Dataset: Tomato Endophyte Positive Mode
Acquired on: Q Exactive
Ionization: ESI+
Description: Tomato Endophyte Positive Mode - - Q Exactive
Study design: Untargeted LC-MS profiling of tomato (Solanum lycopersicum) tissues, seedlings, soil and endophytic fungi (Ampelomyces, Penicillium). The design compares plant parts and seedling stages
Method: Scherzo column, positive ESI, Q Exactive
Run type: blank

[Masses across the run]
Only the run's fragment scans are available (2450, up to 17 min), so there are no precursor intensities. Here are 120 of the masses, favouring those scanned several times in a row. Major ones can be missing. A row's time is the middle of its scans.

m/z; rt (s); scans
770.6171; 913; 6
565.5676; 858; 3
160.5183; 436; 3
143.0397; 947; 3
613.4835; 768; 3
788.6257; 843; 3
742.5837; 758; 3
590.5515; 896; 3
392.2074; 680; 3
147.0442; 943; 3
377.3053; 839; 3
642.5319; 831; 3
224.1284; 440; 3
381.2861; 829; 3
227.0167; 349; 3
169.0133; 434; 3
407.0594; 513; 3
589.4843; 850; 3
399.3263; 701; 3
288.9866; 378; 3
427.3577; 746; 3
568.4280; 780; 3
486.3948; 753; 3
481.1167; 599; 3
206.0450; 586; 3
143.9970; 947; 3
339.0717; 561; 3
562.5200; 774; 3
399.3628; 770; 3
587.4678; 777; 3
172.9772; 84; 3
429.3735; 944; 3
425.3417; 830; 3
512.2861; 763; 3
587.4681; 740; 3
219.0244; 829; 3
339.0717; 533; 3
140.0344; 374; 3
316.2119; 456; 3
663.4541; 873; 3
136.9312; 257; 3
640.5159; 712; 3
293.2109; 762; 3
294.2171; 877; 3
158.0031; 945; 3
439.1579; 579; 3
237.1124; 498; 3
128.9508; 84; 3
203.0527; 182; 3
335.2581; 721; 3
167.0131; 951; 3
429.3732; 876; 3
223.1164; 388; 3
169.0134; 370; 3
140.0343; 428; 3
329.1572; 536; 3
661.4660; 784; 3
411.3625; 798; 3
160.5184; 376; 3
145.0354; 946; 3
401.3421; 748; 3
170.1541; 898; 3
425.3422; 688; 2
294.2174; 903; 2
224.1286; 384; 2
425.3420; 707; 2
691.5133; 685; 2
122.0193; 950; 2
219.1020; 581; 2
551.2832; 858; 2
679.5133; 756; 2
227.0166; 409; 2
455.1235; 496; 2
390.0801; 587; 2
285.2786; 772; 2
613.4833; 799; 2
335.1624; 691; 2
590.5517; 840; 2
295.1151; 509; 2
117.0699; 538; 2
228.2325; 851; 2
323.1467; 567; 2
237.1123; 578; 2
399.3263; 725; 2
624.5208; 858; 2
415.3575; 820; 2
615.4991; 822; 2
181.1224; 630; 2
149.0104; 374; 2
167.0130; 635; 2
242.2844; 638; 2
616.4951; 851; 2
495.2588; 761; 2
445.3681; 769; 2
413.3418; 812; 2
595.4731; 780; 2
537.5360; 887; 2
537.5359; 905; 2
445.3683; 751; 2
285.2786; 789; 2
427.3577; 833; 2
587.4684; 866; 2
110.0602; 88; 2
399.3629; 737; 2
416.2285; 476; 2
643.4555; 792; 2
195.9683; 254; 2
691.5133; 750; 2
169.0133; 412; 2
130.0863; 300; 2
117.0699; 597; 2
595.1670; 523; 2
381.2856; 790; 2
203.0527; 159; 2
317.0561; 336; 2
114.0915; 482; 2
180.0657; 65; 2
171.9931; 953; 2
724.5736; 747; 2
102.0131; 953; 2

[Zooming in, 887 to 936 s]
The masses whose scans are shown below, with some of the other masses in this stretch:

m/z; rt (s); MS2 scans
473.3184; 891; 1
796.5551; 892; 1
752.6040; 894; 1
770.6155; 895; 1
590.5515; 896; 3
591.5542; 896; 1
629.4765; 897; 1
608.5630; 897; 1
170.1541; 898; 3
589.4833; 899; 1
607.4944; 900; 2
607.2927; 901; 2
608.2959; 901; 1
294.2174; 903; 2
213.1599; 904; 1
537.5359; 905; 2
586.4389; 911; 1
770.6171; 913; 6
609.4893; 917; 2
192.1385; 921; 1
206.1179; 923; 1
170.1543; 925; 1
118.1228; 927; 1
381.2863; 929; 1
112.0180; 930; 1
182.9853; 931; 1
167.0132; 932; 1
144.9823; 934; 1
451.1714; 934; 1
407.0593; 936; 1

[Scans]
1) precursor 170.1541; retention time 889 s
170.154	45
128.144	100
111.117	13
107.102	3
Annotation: Likely formula C10H19NO ([M+H]+, ion C10H20NO+). Estimated probability 0.88.

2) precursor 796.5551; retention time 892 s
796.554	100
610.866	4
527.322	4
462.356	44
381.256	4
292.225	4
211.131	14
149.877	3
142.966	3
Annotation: Tentatively Rhizoleucinoside, CCCCCCCC(CC(=O)NC(CO)CC(C)C)OC(=O)CC(CCCCCCC)OC(=O)CC(CCCCCCC)OC1OC(C)C(O)C(O)C1O or a related isomer (C42H79NO11, [M+Na]+). Estimated probability 0.67. Likely class: Fatty Acyls.

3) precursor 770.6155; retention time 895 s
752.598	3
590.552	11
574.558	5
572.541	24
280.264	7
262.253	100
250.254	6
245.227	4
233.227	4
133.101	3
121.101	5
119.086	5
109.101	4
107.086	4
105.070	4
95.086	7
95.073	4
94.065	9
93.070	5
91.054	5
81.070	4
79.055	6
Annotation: Likely formula C44H83NO9 ([M+H]+, ion C44H84NO9+). Estimated probability 0.97. Likely class: Sphingolipids.

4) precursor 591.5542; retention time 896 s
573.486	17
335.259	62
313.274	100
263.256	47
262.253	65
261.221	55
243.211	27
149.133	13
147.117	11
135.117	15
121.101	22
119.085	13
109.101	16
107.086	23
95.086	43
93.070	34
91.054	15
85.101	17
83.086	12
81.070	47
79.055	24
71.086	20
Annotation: A weak lead: Cer 38:3;O2, C38H71NO3, [M+H]+. The selected precursor is its M+1 isotope peak. Estimated probability 0.51.

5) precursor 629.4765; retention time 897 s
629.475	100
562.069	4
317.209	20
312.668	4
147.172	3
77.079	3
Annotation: Tentative composition C37H66NaO6+. A better scan would help confirm this. Estimated probability 0.78.

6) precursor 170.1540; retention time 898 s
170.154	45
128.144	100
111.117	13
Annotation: Likely formula C10H19NO ([M+H]+, ion C10H20NO+). Estimated probability 0.89.

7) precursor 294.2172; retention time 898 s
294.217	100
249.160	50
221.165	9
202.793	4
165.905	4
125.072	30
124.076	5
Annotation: Tentative formulas, best first: C16H28N3O2+ 0.70. The first would be C16H27N3O2 as [M+H]+. Assuming C16H28N3O2+: assigned product ions: 249.160 C14H21N2O2+, 221.165 C13H21N2O+, 125.072 C6H9N2O+, 124.076 C7H10NO+. Precursor loses C2H7N to 249.160.

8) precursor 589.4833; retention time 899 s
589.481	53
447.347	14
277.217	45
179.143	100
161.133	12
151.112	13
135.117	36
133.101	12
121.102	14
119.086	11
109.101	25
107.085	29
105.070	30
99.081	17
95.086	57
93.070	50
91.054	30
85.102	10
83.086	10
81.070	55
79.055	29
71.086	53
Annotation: Tentative composition C37H65O5+.

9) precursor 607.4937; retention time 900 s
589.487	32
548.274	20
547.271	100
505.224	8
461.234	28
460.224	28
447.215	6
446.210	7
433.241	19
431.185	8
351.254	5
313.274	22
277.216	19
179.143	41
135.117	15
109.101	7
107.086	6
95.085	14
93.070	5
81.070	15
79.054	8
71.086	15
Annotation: Tentative composition C37H67O6+. Another ion of the same compound would help confirm this.

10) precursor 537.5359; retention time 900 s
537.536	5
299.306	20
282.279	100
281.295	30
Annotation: Likely N-[2-(hexadecanoylamino)ethyl]hexadecanamide, CCCCCCCCCCCCCCCC(=O)NCCNC(=O)CCCCCCCCCCCCCCC or a close isomer (C34H68N2O2, [M+H]+). Estimated probability 0.73.

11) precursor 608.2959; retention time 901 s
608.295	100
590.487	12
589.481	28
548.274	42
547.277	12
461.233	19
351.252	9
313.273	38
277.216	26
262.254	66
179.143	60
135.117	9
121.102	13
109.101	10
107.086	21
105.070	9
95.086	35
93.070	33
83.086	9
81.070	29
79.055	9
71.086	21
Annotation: Tentative composition C36H39N4O5+. The selected precursor is its M+1 isotope peak. Estimated probability 0.69.

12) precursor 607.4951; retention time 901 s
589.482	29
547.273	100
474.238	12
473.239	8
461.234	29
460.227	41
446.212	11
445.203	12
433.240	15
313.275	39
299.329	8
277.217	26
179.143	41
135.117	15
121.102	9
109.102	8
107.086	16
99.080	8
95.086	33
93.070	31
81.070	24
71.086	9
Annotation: Tentative composition C37H67O6+. Another ion of the same compound would help confirm this. Estimated probability 0.63.

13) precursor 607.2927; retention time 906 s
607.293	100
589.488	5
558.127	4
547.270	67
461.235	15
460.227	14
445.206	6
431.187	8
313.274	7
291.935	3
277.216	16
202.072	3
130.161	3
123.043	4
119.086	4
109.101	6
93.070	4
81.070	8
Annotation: Peaks explained: 547.270 C34H35N4O3+, 277.216 C18H29O2+. Likely formula C36H38N4O5 ([M+H]+, ion C36H39N4O5+). Estimated probability 0.74.

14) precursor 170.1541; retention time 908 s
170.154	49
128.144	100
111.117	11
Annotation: Likely formula C10H19NO ([M+H]+, ion C10H20NO+). Estimated probability 0.85.

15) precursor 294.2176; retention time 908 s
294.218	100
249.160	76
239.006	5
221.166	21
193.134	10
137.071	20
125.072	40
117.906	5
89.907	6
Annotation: Tentative formulas, best first: C16H28N3O2+ 0.87. The first would be C16H27N3O2 as [M+H]+. Precursor loses C2H7N to 249.160. Low-mass fragments fit 125.072 C6H9N2O+.

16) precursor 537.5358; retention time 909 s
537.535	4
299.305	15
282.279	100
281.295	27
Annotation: Assigned ions: 299.305 C18H39N2O+, 282.279 C18H36NO+, 281.295 C18H37N2+. Likely N-[2-(hexadecanoylamino)ethyl]hexadecanamide, CCCCCCCCCCCCCCCC(=O)NCCNC(=O)CCCCCCCCCCCCCCC or a close isomer (C34H68N2O2, [M+H]+). Estimated probability 0.72. Likely class: Fatty Acyls.

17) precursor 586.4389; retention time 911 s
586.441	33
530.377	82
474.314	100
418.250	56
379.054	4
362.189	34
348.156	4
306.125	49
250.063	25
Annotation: Likely formula C36H60NO3P ([M+H]+, ion C36H61NO3P+). Estimated probability 0.81. Likely class: Benzene and substituted derivatives.
Candidates for C36H60NO3P [M+H]+, with the chance of each: CCCCN(CCCC)P(=O)(Oc1ccc(C(C)(C)C)cc1C(C)(C)C)Oc1ccc(C(C)(C)C)cc1C(C)(C)C (in silico), p=0.11; CC(C)(C)c1cc(C(C)(C)C)c(OP(N)(=O)Oc2c(C(C)(C)C)cc(C(C)(C)C)cc2C(C)(C)C)c(C(C)(C)C)c1 (in silico), p=0.03; not listed, p=0.86

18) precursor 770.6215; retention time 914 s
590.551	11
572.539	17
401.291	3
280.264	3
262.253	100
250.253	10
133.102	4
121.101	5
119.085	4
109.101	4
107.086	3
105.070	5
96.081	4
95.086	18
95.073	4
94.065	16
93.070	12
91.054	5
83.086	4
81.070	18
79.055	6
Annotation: Low-mass fragments fit 95.086 C7H11+, 94.065 C6H8N+, 93.070 C7H9+, 81.070 C6H9+, 79.055 C6H7+.

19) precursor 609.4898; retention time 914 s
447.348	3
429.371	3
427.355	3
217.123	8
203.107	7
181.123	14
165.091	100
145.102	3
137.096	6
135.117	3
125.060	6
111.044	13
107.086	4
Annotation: Composition C40H65O4+; not identified further. Estimated probability 0.92.

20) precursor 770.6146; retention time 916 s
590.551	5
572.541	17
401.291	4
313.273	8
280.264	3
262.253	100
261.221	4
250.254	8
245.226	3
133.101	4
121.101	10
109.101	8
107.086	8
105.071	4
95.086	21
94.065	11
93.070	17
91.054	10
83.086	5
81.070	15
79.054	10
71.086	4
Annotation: Likely formula C44H83NO9 ([M+H]+, ion C44H84NO9+). Estimated probability 0.94. Likely class: Sphingolipids.

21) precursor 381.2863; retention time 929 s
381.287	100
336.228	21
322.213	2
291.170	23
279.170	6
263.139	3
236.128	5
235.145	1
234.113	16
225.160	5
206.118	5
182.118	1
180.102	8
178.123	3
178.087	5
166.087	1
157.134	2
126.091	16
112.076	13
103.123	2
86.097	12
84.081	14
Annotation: Tentative formulas, best first: C20H37N4O3+ 0.09. Precursor loses C2H7N to 336.228. Low-mass fragments fit 126.091 C7H12NO+, 112.076 C6H10NO+, 103.123 C5H15N2+, 86.097 C5H12N+, 84.081 C5H10N+. Commonly read as 86.097 (leucine or isoleucine immonium), 84.081 (lysine or pipecolate immonium), though other structures fit.

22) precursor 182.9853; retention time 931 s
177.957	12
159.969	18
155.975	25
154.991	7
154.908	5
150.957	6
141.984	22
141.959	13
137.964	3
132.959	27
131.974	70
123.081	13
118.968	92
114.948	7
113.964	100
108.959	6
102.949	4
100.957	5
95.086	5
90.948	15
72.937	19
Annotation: Reads as inorganic or metal-containing ion. Estimated probability 0.80.

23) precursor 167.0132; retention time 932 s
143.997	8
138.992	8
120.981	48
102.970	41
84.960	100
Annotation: Reads as inorganic or metal-containing ion. Estimated probability 0.80.

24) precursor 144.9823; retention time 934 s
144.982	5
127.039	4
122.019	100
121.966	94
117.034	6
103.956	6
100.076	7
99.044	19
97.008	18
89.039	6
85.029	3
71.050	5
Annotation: Reads as inorganic or metal-containing ion. A better scan would help confirm this. Estimated probability 0.78.

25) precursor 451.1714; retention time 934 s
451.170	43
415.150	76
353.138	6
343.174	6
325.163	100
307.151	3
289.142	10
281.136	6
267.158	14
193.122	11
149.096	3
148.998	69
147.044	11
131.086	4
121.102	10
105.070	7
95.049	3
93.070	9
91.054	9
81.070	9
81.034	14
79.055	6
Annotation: Tentative formulas, best first: C22H31N2O4S2+ 0.14. Precursor loses 2 H2O to 415.150. Low-mass fragments fit 121.102 C9H13+, 93.070 C7H9+, 91.054 C7H7+, 81.070 C6H9+, 81.034 C5H5O+.

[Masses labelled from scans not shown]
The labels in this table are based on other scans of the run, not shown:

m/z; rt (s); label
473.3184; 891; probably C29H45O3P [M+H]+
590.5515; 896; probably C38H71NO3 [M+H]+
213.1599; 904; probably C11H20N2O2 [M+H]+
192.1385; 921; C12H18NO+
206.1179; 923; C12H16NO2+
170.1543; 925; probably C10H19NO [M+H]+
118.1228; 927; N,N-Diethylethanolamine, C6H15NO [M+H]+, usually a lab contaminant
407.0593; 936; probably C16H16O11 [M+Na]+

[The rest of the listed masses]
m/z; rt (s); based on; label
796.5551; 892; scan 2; tentatively Rhizoleucinoside or an isomer, C42H79NO11 [M+Na]+
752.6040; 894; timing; probably [M+H-H2O]+ of the molecule that gives 770.6155 (C44H83NO9)
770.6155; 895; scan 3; probably C44H83NO9 [M+H]+
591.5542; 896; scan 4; perhaps an isotope peak of C38H72NO3+
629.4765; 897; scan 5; tentatively C37H66NaO6+
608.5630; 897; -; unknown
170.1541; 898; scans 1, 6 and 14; probably C10H19NO [M+H]+
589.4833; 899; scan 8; tentatively C37H65O5+
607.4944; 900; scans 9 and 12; tentatively C37H67O6+
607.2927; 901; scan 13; probably C36H38N4O5 [M+H]+
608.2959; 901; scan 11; perhaps an isotope peak of C36H39N4O5+
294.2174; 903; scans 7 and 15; unknown
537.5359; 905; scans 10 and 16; likely N-[2-(hexadecanoylamino)ethyl]hexadecanamide or an isomer, C34H68N2O2 [M+H]+, usually a lab contaminant
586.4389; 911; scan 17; probably C36H60NO3P [M+H]+
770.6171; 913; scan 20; probably C44H83NO9 [M+H]+
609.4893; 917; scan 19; C40H65O4+
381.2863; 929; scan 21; unknown
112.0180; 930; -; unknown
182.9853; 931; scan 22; probably an inorganic or metal-containing ion
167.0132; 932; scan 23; probably an inorganic or metal-containing ion
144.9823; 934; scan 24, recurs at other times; probably an inorganic or metal-containing ion (perhaps background, or a peak's tail)
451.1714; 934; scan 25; unknown

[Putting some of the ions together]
- At 895 s, 2 masses probably come from one molecule, C44H83NO9: 770.6155 [M+H]+ and 752.6040 [M+H-H2O]+.